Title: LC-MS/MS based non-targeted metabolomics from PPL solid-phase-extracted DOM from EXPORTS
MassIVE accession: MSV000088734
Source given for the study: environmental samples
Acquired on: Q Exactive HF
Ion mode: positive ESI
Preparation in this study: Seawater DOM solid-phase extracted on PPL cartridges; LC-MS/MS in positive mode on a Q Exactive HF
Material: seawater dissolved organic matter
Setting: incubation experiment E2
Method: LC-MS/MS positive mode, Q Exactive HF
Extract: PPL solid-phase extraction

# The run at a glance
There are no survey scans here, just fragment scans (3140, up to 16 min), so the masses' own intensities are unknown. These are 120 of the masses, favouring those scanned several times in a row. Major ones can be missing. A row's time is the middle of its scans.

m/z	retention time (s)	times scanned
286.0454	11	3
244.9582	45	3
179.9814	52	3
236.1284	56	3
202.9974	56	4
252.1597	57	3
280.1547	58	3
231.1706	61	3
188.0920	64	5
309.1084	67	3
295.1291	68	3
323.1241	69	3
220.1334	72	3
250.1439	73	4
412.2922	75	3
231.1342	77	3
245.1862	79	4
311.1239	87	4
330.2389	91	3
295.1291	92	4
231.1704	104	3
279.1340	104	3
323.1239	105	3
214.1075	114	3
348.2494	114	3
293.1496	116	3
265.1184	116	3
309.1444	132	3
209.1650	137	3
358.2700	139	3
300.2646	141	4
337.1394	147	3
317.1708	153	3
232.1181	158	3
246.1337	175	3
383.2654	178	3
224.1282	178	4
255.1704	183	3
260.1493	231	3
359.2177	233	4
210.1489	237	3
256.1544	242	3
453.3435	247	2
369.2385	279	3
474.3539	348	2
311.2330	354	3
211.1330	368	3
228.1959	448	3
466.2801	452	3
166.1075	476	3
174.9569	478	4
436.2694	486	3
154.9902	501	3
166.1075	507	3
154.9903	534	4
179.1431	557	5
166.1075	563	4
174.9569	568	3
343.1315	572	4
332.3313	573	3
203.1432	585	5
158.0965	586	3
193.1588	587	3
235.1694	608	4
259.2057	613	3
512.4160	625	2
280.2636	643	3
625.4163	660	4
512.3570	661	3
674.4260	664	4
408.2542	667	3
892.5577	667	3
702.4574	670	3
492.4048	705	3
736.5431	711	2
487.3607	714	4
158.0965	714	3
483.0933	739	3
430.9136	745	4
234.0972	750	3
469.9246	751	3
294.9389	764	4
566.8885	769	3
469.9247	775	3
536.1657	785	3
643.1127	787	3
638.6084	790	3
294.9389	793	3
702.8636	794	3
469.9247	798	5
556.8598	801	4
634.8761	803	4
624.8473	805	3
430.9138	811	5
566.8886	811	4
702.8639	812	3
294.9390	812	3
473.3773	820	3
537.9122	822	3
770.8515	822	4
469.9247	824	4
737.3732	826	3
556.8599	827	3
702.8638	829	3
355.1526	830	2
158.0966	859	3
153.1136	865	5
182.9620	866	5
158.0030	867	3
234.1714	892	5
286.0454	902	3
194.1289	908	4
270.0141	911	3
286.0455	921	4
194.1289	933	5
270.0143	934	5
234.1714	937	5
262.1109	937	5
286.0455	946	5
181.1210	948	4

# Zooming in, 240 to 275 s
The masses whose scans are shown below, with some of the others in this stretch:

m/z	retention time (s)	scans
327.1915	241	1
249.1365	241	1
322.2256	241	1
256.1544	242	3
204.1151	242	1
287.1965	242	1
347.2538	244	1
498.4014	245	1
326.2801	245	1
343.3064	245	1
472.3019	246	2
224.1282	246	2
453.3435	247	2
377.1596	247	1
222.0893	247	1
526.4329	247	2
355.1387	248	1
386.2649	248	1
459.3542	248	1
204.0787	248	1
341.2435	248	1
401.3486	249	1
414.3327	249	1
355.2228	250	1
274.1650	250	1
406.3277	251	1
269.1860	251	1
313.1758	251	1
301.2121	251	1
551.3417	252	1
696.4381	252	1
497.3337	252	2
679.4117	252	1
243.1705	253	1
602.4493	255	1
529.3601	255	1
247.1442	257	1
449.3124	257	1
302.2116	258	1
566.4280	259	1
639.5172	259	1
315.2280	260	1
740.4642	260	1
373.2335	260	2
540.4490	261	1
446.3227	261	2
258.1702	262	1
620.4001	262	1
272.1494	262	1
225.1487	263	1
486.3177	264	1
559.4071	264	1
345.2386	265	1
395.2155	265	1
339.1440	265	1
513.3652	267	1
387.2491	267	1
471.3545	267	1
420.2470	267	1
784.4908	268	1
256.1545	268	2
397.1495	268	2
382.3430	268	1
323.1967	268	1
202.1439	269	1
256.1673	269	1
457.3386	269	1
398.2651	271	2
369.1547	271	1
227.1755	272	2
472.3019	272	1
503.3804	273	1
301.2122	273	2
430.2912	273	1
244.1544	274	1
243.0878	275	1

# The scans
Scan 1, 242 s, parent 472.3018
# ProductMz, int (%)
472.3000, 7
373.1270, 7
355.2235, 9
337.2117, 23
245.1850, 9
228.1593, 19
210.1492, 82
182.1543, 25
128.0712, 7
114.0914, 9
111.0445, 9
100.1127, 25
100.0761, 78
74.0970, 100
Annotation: C23H42N3O7+; most likely C23H41N3O7 as [M+H]+. No structure assigned. Estimated probability 0.84. Class: Carboxylic acids and derivatives.
Peak assignments: 74.0970 = C4H12N+; 100.0761 = C5H10NO+; 100.1127 = C6H14N+; 111.0445 = C6H7O2+; 114.0914 = C6H12NO+; 128.0712 = C6H10NO2+; 182.1543 = C11H20NO+; 210.1492 = C12H20NO2+; 228.1593 = C12H22NO3+; 355.2235 = C18H31N2O5+ loss of C5H11NO2; 472.3000 = precursor

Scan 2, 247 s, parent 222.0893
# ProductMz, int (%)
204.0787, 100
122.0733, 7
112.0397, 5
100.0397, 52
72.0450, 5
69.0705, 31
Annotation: C9H17ClNO3+; most likely C9H16ClNO3 as [M+H]+. No structure assigned. Estimated probability 0.93. Class: Fatty Acyls.
Possible structures for C9H16ClNO3 [M+H]+ (probability): 21% O=C(O)CCC(=O)NCCCCCCl (in silico); 79% none of these
Peak assignments: 69.0705 = C5H9+ loss of C4H8ClNO3; 72.0450 = C3H6NO+ loss of C6H11ClO2; 100.0397 = C4H6NO2+ loss of C5H11ClO; 112.0397 = C5H6NO2+; 122.0733 = C5H13ClN+ loss of C4H4O3; 204.0787 = C9H15ClNO2+ loss of H2O

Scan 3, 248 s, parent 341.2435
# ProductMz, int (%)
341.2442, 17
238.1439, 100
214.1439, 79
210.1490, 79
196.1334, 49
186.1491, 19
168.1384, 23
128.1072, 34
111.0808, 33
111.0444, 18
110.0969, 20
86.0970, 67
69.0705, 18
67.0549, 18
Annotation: Best ion formula, uncertain: C18H33N2O4+. Estimated probability 0.52.
Peak assignments: 67.0549 = C5H7+; 69.0705 = C5H9+; 86.0970 = C5H12N+; 110.0969 = C7H12N+; 111.0444 = C6H7O2+; 111.0808 = C7H11O+; 128.1072 = C7H14NO+; 168.1384 = C10H18NO+ loss of C8H15NO3; 186.1491 = C10H20NO2+ loss of C8H13NO2; 196.1334 = C11H18NO2+ loss of C7H15NO2; 210.1490 = C12H20NO2+ loss of C6H13NO2; 214.1439 = C11H20NO3+ loss of C7H13NO; 238.1439 = C13H20NO3+ loss of C5H13NO; 341.2442 = precursor

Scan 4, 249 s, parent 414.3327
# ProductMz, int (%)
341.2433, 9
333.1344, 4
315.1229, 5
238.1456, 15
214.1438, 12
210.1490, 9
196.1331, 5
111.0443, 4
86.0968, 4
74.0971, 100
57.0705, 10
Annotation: By mass alone: 74.0971 C4H12N+, 57.0705 C4H9+. Candidate ion formulas, none certain: C22H44N3O4+ 0.20.

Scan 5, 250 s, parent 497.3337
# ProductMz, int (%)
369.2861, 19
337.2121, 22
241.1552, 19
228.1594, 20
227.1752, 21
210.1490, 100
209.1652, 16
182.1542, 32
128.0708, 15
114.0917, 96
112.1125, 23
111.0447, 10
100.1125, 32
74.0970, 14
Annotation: By mass alone: 128.0708 C6H10NO2+, 114.0917 C6H12NO+, 112.1125 C7H14N+, 111.0447 C6H7O2+, 100.1125 C6H14N+, 74.0970 C4H12N+.

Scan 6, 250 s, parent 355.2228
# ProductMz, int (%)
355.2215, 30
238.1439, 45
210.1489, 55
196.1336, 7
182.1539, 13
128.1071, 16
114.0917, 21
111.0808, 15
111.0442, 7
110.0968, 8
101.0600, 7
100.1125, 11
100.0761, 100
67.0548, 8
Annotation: Ion formula C18H31N2O5+; adduct and structure open. A better scan would help confirm this. Estimated probability 0.97.
Peak assignments: 67.0548 = C5H7+; 100.0761 = C5H10NO+; 100.1125 = C6H14N+; 101.0600 = C5H9O2+; 110.0968 = C7H12N+; 111.0442 = C6H7O2+; 111.0808 = C7H11O+; 114.0917 = C6H12NO+; 128.1071 = C7H14NO+; 182.1539 = C11H20NO+ loss of C7H11NO4; 196.1336 = C11H18NO2+ loss of C7H13NO3; 210.1489 = C12H20NO2+ loss of C6H11NO3; 238.1439 = C13H20NO3+ loss of C5H11NO2; 355.2215 = precursor

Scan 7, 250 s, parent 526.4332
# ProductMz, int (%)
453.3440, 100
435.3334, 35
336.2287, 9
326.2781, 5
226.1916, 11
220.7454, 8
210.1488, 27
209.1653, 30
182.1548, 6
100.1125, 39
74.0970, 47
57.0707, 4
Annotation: By mass alone: 100.1125 C6H14N+, 74.0970 C4H12N+.

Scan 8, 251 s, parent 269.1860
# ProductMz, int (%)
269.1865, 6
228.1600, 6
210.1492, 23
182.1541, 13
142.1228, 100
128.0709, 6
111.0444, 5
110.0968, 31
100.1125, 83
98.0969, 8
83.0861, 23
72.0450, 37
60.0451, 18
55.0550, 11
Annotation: Best ion formula, uncertain: C14H25N2O3+. Estimated probability 0.75.
Peak assignments: 55.0550 = C4H7+; 60.0451 = C2H6NO+; 72.0450 = C3H6NO+ loss of C11H19NO2; 83.0861 = C6H11+ loss of C8H14N2O3; 98.0969 = C6H12N+ loss of C8H13NO3; 100.1125 = C6H14N+ loss of C8H11NO3; 110.0968 = C7H12N+ loss of C7H13NO3; 111.0444 = C6H7O2+ loss of C8H18N2O; 128.0709 = C6H10NO2+ loss of C8H15NO; 142.1228 = C8H16NO+ loss of C6H9NO2; 182.1541 = C11H20NO+ loss of C3H5NO2; 210.1492 = C12H20NO2+ loss of C2H5NO; 228.1600 = C12H22NO3+ loss of C2H3N; 269.1865 = precursor

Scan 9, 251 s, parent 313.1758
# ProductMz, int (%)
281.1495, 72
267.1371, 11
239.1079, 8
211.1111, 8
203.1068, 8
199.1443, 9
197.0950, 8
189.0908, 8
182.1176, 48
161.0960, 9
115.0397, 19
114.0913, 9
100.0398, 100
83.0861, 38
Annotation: Precursor loses CH4O to 281.1495. By mass alone: 115.0397 C5H7O3+, 114.0913 C6H12NO+, 100.0398 C4H6NO2+, 83.0861 C6H11+.

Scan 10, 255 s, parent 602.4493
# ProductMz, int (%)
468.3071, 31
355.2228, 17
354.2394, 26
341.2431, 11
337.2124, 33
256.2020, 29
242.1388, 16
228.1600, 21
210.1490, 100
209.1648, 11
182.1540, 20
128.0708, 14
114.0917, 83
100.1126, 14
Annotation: By mass alone: 128.0708 C6H10NO2+, 114.0917 C6H12NO+, 100.1126 C6H14N+.

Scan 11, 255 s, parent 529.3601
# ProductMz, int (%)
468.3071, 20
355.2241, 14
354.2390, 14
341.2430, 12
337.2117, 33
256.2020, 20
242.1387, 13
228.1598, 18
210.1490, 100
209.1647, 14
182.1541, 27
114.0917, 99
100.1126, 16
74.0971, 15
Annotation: By mass alone: 114.0917 C6H12NO+, 100.1126 C6H14N+, 74.0971 C4H12N+.

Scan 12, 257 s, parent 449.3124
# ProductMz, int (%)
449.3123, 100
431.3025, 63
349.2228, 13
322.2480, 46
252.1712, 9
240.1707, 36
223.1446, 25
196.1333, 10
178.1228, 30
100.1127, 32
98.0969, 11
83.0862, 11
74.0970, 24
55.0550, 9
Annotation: Ion formula C24H41N4O4+; adduct and structure open. Estimated probability 0.99.
Peak assignments: 55.0550 = C4H7+; 74.0970 = C4H12N+; 83.0862 = C6H11+; 98.0969 = C6H12N+; 100.1127 = C6H14N+; 178.1228 = C11H16NO+; 196.1333 = C11H18NO2+; 223.1446 = C12H19N2O2+; 240.1707 = C12H22N3O2+; 252.1712 = C13H22N3O2+ loss of C11H19NO2; 431.3025 = C24H39N4O3+ loss of H2O; 449.3123 = precursor

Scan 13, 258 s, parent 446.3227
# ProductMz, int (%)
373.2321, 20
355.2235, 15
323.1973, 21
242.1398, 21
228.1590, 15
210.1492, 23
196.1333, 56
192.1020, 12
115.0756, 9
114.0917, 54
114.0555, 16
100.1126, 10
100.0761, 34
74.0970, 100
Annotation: C22H44N3O6+; most likely C22H40N2O6 as [M+NH4]+. No structure assigned. Estimated probability 0.72. Class: Fatty Acyls. A better scan would help confirm this.
Peak assignments: 74.0970 = C4H12N+; 100.0761 = C5H10NO+; 100.1126 = C6H14N+; 114.0555 = C5H8NO2+; 114.0917 = C6H12NO+; 115.0756 = C6H11O2+; 192.1020 = C11H14NO2+; 196.1333 = C11H18NO2+; 210.1492 = C12H20NO2+; 242.1398 = C12H20NO4+

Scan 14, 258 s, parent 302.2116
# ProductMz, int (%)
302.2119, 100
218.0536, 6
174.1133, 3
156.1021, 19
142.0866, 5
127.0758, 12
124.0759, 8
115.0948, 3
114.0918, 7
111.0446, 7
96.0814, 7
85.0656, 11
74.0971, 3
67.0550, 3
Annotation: Best ion formula, uncertain: C19H28NO2+. Estimated probability 0.78.
Peak assignments: 67.0550 = C5H7+; 74.0971 = C4H12N+; 85.0656 = C5H9O+; 96.0814 = C6H10N+; 111.0446 = C6H7O2+ loss of C13H21N; 114.0918 = C6H12NO+ loss of C13H16O; 124.0759 = C7H10NO+ loss of C12H18O; 127.0758 = C7H11O2+ loss of C12H17N; 142.0866 = C7H12NO2+ loss of C12H16; 156.1021 = C8H14NO2+ loss of C11H14; 302.2119 = precursor

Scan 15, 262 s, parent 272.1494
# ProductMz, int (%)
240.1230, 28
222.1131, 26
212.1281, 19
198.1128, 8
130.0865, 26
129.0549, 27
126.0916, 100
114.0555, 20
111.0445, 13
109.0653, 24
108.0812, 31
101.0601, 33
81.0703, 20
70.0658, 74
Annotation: C13H22NO5+; most likely C13H21NO5 as [M+H]+. No structure assigned. Estimated probability 0.83.
Peak assignments: 70.0658 = C4H8N+; 81.0703 = C6H9+ loss of C7H13NO5; 101.0601 = C5H9O2+ loss of C8H13NO3; 108.0812 = C7H10N+ loss of C6H12O5; 109.0653 = C7H9O+ loss of C6H13NO4; 111.0445 = C6H7O2+ loss of C7H15NO3; 114.0555 = C5H8NO2+ loss of C8H14O3; 126.0916 = C7H12NO+ loss of C6H10O4; 129.0549 = C6H9O3+ loss of C7H13NO2; 130.0865 = C6H12NO2+ loss of C7H10O3; 198.1128 = C10H16NO3+ loss of C3H6O2; 212.1281 = C11H18NO3+ loss of C2H4O2; 222.1131 = C12H16NO3+; 240.1230 = C12H18NO4+ loss of CH4O

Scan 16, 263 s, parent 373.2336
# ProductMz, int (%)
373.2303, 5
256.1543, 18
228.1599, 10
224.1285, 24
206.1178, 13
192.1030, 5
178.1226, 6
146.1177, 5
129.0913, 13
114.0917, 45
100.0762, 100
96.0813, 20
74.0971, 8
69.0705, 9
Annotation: [M+H]+ of C18H32N2O6; a weak lead is O=C(O)CCCCNC(=O)CCCCCCC(=O)NCCCCC(=O)O or something close to it. Estimated probability 0.52.
Peak assignments: 69.0705 = C5H9+; 74.0971 = C4H12N+; 96.0813 = C6H10N+; 100.0762 = C5H10NO+; 114.0917 = C6H12NO+; 129.0913 = C7H13O2+; 146.1177 = C7H16NO2+; 178.1226 = C11H16NO+ loss of C7H17NO5; 192.1030 = C11H14NO2+; 224.1285 = C12H18NO3+ loss of C6H15NO3; 228.1599 = C12H22NO3+ loss of C6H11NO3; 256.1543 = C13H22NO4+ loss of C5H11NO2; 373.2303 = precursor

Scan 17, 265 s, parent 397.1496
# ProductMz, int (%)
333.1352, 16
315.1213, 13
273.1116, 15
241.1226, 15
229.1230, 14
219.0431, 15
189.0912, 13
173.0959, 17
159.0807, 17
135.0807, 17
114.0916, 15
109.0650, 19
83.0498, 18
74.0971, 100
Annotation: Best ion formula, uncertain: C19H25O9+. Estimated probability 0.80.
Peak assignments: 83.0498 = C5H7O+; 109.0650 = C7H9O+; 135.0807 = C9H11O+; 159.0807 = C11H11O+; 173.0959 = C12H13O+; 189.0912 = C12H13O2+; 229.1230 = C15H17O2+ loss of C4H8O7; 241.1226 = C16H17O2+ loss of C3H8O7; 333.1352 = C18H21O6+ loss of CH2O2 + H2O

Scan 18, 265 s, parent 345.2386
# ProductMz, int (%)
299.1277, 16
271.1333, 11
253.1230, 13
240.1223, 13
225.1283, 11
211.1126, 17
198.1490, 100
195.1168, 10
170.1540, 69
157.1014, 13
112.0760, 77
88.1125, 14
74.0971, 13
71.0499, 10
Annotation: C17H33N2O5+; most likely C17H32N2O5 as [M+H]+. No structure assigned. A better scan would help confirm this. Estimated probability 0.84.
Peak assignments: 71.0499 = C4H7O+; 74.0971 = C4H12N+; 88.1125 = C5H14N+; 112.0760 = C6H10NO+; 157.1014 = C12H13+; 170.1540 = C10H20NO+ loss of C7H13NO4; 198.1490 = C11H20NO2+ loss of C6H13NO3

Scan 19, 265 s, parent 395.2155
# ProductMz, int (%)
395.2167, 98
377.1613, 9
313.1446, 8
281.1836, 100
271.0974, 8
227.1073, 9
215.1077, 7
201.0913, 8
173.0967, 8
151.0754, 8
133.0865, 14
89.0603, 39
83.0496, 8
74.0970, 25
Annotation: C18H32N2NaO6+; most likely C18H32N2O6 as [M+Na]+. No structure assigned. Another ion of the same compound would help confirm this. Estimated probability 0.89.
Peak assignments: 74.0970 = C4H12N+; 83.0496 = C5H7O+; 89.0603 = C4H9O2+; 133.0865 = C6H13O3+; 151.0754 = C9H11O2+; 173.0967 = C12H13O+; 201.0913 = C13H13O2+; 215.1077 = C14H15O2+; 227.1073 = C15H15O2+; 281.1836 = C13H26N2NaO3+ loss of C5H6O3; 395.2167 = precursor

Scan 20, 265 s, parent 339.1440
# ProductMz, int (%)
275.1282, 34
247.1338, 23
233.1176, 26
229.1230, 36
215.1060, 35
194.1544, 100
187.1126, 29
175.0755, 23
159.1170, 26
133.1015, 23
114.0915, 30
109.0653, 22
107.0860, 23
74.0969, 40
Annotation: C17H23O7+; most likely C17H22O7 as [M+H]+. No structure assigned. Estimated probability 0.90.
Peak assignments: 107.0860 = C8H11+; 109.0653 = C7H9O+; 133.1015 = C10H13+; 159.1170 = C12H15+ loss of C5H8O7; 175.0755 = C11H11O2+ loss of C6H12O5; 187.1126 = C13H15O+ loss of C4H8O6; 229.1230 = C15H17O2+ loss of C2H6O5; 233.1176 = C14H17O3+ loss of C3H6O4; 247.1338 = C15H19O3+ loss of C2H4O4; 275.1282 = C16H19O4+ loss of CH2O2 + H2O

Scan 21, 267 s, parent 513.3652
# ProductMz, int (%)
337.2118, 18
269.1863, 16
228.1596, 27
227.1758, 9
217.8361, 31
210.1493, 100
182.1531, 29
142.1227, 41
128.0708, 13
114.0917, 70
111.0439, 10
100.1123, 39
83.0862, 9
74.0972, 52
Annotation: Best ion formula, uncertain: C26H49N4O6+. Estimated probability 0.56.
Peak assignments: 74.0972 = C4H12N+; 83.0862 = C6H11+; 100.1123 = C6H14N+; 111.0439 = C6H7O2+; 114.0917 = C6H12NO+; 128.0708 = C6H10NO2+; 142.1227 = C8H16NO+; 210.1493 = C12H20NO2+; 227.1758 = C12H23N2O2+; 228.1596 = C12H22NO3+; 269.1863 = C14H25N2O3+

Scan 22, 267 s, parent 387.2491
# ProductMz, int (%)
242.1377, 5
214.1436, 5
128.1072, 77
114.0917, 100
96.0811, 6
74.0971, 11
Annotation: Best ion formula, uncertain: C19H35N2O6+. Estimated probability 0.57.
Peak assignments: 74.0971 = C4H12N+; 96.0811 = C6H10N+; 114.0917 = C6H12NO+; 128.1072 = C7H14NO+; 214.1436 = C11H20NO3+ loss of C8H15NO3

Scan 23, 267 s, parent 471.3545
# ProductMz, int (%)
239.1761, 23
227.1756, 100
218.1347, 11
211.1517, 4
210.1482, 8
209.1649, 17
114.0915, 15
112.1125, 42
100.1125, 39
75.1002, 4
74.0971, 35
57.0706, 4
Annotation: Best ion formula, uncertain: C24H47N4O5+. Another ion of the same compound would help confirm this. Estimated probability 0.80.
Peak assignments: 57.0706 = C4H9+; 74.0971 = C4H12N+; 100.1125 = C6H14N+; 112.1125 = C7H14N+; 114.0915 = C6H12NO+; 209.1649 = C12H21N2O+; 227.1756 = C12H23N2O2+; 239.1761 = C13H23N2O2+

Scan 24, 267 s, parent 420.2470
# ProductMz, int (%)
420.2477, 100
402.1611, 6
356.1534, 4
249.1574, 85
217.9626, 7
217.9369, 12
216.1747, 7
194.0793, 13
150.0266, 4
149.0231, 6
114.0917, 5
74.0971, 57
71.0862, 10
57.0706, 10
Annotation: Best ion formula, uncertain: C20H35N3NaO5+. Another ion of the same compound would help confirm this. Estimated probability 0.80.
Peak assignments: 57.0706 = C4H9+; 71.0862 = C5H11+; 74.0971 = C4H12N+; 114.0917 = C6H12NO+; 149.0231 = C8H5O3+; 194.0793 = C8H13NNaO3+; 216.1747 = C15H22N+; 249.1574 = C12H22N2NaO2+ loss of C8H13NO3; 420.2477 = precursor

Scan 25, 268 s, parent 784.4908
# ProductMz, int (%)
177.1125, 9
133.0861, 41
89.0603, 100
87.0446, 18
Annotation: Likely HO-PEG17-OH, OCCOCCOCCOCCOCCOCCOCCOCCOCCOCCOCCOCCOCCOCCOCCOCCOCCO (C34H70O18, [M+NH4]+). Estimated probability 0.87. Class: Organooxygen compounds.
Possible structures for C34H70O18 [M+NH4]+ (probability): 87% HO-PEG17-OH, OCCOCCOCCOCCOCCOCCOCCOCCOCCOCCOCCOCCOCCOCCOCCOCCOCCO; 13% none of these
Peak assignments: 87.0446 = C4H7O2+; 89.0603 = C4H9O2+ (piece *CCOCCO); 133.0861 = C6H13O3+ (piece *CCOCCOCCO); 177.1125 = C8H17O4+ (piece *CCOCCOCCOCCO)

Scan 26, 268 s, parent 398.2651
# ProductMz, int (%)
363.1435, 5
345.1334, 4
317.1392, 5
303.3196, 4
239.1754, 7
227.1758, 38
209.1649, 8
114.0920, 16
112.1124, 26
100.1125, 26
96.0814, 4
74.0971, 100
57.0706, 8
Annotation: Best ion formula, uncertain: C20H36N3O5+. A better scan would help confirm this. Estimated probability 0.82.
Peak assignments: 57.0706 = C4H9+; 74.0971 = C4H12N+; 96.0814 = C6H10N+; 100.1125 = C6H14N+; 112.1124 = C7H14N+; 114.0920 = C6H12NO+; 209.1649 = C12H21N2O+ loss of C8H15NO4; 227.1758 = C12H23N2O2+ loss of C8H13NO3; 239.1754 = C13H23N2O2+ loss of C7H13NO3

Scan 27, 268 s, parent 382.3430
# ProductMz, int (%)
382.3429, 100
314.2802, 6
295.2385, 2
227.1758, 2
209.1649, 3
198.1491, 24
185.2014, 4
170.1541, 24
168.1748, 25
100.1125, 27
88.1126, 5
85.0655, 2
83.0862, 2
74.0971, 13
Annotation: C22H44N3O2+; most likely C22H43N3O2 as [M+H]+. No structure assigned. Estimated probability 0.73.
Peak assignments: 74.0971 = C4H12N+; 83.0862 = C6H11+; 85.0655 = C5H9O+; 88.1126 = C5H14N+; 100.1125 = C6H14N+; 168.1748 = C11H22N+; 170.1541 = C10H20NO+; 185.2014 = C11H25N2+ loss of C11H19NO2; 198.1491 = C11H20NO2+ loss of C11H24N2; 209.1649 = C12H21N2O+ loss of C10H23NO; 227.1758 = C12H23N2O2+ loss of C10H21N; 295.2385 = C17H31N2O2+ loss of C5H13N; 382.3429 = precursor

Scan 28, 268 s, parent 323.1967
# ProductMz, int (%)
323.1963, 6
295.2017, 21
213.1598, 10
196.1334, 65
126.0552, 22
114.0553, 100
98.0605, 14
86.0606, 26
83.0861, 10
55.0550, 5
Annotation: Best ion formula, uncertain: C17H27N2O4+. Estimated probability 0.72.
Peak assignments: 55.0550 = C4H7+; 83.0861 = C6H11+; 86.0606 = C4H8NO+; 98.0605 = C5H8NO+; 114.0553 = C5H8NO2+; 126.0552 = C6H8NO2+ loss of C11H19NO2; 196.1334 = C11H18NO2+ loss of C6H9NO2; 213.1598 = C11H21N2O2+ loss of C6H6O2; 295.2017 = C16H27N2O3+ loss of CO; 323.1963 = precursor

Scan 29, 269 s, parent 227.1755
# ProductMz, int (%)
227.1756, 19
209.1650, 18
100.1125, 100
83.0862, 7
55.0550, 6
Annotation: [M+H]+ of C12H22N2O2; best candidate, uncertain: 1,8-diazacyclotetradecane-2,7-dione, O=C1CCCCC(=O)NCCCCCCN1. Estimated probability 0.63.
Possible structures for C12H22N2O2 [M+H]+ (probability): 63% 1,8-diazacyclotetradecane-2,7-dione, O=C1CCCCC(=O)NCCCCCCN1; 37% none of these
Peak assignments: 55.0550 = C4H7+ loss of C8H16N2O2; 83.0862 = C6H11+ loss of C6H12N2O2; 100.1125 = C6H14N+ loss of C6H9NO2; 209.1650 = C12H21N2O+ loss of H2O; 227.1756 = precursor

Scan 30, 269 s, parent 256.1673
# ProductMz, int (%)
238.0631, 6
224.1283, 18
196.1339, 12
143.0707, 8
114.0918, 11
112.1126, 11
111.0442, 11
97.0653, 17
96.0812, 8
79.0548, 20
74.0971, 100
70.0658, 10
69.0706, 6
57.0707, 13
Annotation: By mass alone: 143.0707 C7H11O3+, 114.0918 C6H12NO+, 112.1126 C7H14N+, 111.0442 C6H7O2+, 97.0653 C6H9O+, 96.0812 C6H10N+, 79.0548 C6H7+, 74.0971 C4H12N+, 70.0658 C4H8N+. Candidate ion formulas, none certain: C10H27NO4P+ 0.32.

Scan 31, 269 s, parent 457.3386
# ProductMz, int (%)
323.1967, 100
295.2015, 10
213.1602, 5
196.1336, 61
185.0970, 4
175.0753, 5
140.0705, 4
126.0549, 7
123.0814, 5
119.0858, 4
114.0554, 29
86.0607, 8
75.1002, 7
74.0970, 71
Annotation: By mass alone: 126.0549 C6H8NO2+, 114.0554 C5H8NO2+, 86.0607 C4H8NO+, 74.0970 C4H12N+.

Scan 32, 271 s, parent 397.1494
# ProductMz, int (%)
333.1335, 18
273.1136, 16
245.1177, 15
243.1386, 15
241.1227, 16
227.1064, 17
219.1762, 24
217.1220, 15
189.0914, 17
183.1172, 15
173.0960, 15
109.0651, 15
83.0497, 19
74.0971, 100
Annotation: C19H25O9+; most likely C19H24O9 as [M+H]+. No structure assigned. Estimated probability 0.72.
Possible structures for C19H24O9 [M+H]+ (probability): 9% Hirsutolide, CC(=O)OCC1=C2C(=CC3(C)CCC(O)(O3)C(C)(O)CC2OC(C)=O)OC1=O; 8% CC1=CC2OC3C(OC(=O)CCC(=O)O)CC(C)(C34CO4)C2(CO)C(O)C1=O; 83% none of these
Peak assignments: 83.0497 = C5H7O+; 109.0651 = C7H9O+; 173.0960 = C12H13O+; 183.1172 = C14H15+; 189.0914 = C12H13O2+; 241.1227 = C16H17O2+ loss of C3H8O7; 243.1386 = C16H19O2+ loss of C3H6O7; 245.1177 = C15H17O3+ loss of C4H8O6; 273.1136 = C16H17O4+ loss of C3H8O5; 333.1335 = C18H21O6+ loss of CH2O2 + H2O

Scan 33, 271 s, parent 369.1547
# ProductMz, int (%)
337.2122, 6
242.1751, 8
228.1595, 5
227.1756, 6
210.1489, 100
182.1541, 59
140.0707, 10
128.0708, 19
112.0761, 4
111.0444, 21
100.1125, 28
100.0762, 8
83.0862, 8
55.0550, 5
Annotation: Best ion formula, uncertain: C18H25O8+. Another ion of the same compound would help confirm this. Some main peaks are unassigned, so the spectrum may be mixed.

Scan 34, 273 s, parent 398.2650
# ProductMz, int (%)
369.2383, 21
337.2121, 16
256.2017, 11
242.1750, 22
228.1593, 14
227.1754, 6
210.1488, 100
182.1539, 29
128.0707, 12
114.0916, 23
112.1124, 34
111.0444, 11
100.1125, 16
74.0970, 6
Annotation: Best ion formula, uncertain: C20H36N3O5+. Estimated probability 0.84.
Peak assignments: 74.0970 = C4H12N+; 100.1125 = C6H14N+; 111.0444 = C6H7O2+; 112.1124 = C7H14N+; 114.0916 = C6H12NO+; 128.0707 = C6H10NO2+; 182.1539 = C11H20NO+; 210.1488 = C12H20NO2+ loss of C8H16N2O3; 227.1754 = C12H23N2O2+ loss of C8H13NO3; 228.1593 = C12H22NO3+ loss of C8H14N2O2; 242.1750 = C13H24NO3+ loss of C7H12N2O2

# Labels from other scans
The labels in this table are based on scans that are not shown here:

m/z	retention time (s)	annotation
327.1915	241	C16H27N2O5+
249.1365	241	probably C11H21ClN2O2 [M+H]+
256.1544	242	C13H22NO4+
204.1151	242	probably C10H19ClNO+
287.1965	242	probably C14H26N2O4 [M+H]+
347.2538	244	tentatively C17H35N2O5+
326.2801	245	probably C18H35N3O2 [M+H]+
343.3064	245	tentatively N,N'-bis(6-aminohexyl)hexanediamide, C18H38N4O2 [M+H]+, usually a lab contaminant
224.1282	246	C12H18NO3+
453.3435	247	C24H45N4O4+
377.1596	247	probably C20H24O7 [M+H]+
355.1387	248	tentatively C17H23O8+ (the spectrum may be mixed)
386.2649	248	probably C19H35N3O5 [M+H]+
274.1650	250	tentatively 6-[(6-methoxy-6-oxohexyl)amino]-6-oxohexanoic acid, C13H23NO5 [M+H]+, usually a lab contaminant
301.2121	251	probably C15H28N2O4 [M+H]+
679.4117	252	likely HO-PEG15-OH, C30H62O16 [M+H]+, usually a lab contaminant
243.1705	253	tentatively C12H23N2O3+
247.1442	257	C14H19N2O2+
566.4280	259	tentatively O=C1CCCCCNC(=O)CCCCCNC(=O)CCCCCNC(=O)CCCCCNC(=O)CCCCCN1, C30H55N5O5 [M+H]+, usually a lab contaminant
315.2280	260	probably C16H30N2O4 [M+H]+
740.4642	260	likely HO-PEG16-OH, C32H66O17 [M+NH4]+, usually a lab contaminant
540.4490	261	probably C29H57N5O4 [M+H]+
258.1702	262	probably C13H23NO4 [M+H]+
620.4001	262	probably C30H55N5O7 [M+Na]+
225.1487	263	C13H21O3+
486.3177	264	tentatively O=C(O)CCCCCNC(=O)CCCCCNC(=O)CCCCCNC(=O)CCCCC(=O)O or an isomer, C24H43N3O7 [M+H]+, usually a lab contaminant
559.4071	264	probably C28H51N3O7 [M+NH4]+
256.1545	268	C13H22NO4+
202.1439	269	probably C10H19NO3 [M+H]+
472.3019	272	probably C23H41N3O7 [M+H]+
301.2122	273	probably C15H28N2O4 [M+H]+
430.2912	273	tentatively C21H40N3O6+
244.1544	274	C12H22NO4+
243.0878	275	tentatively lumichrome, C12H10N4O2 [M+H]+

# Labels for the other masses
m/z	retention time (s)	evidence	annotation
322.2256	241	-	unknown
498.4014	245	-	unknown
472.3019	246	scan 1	probably C23H41N3O7 [M+H]+
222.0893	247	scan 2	probably C9H16ClNO3 [M+H]+
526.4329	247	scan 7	unknown
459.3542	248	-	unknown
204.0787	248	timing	probably [M+H-H2O]+ of the molecule that gives 222.0893 (C9H16ClNO3)
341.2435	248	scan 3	tentatively C18H33N2O4+
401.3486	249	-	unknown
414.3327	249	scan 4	unknown
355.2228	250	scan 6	probably C18H31N2O5+
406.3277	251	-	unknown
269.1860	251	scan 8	tentatively C14H25N2O3+
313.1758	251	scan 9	unknown
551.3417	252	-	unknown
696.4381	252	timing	probably [M+NH4]+ of the molecule that gives 679.4117 (likely HO-PEG15-OH), usually a lab contaminant
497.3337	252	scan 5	unknown
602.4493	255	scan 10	unknown
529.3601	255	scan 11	unknown
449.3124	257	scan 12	C24H41N4O4+
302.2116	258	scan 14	tentatively C19H28NO2+
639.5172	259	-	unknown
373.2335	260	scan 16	tentatively O=C(O)CCCCNC(=O)CCCCCCC(=O)NCCCCC(=O)O or an isomer, C18H32N2O6 [M+H]+, usually a lab contaminant
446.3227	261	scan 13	probably C22H40N2O6 [M+NH4]+
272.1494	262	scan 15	probably C13H21NO5 [M+H]+
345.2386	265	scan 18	probably C17H32N2O5 [M+H]+
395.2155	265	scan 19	probably C18H32N2O6 [M+Na]+
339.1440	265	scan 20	probably C17H22O7 [M+H]+
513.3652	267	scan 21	tentatively C26H49N4O6+
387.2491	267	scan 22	tentatively C19H35N2O6+
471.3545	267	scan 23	tentatively C24H47N4O5+
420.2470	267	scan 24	tentatively C20H35N3NaO5+
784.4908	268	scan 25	likely HO-PEG17-OH, C34H70O18 [M+NH4]+, usually a lab contaminant
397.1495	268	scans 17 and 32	probably C19H24O9 [M+H]+
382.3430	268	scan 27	probably C22H43N3O2 [M+H]+
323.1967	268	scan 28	tentatively C17H27N2O4+
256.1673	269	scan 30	unknown
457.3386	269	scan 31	unknown
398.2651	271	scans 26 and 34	tentatively C20H36N3O5+
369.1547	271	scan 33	tentatively C18H25O8+ (the spectrum may be mixed)
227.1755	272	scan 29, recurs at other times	tentatively 1,8-diazacyclotetradecane-2,7-dione, C12H22N2O2 [M+H]+, usually a lab contaminant (perhaps background, or a peak's tail)
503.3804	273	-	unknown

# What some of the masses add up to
- At 247 s, 2 masses probably come from one molecule, C9H16ClNO3: 222.0893 [M+H]+ and 204.0787 [M+H-H2O]+.
- At 252 s, 2 masses probably come from one molecule, likely HO-PEG15-OH (C30H62O16), usually a lab contaminant: 679.4117 [M+H]+ and 696.4381 [M+NH4]+.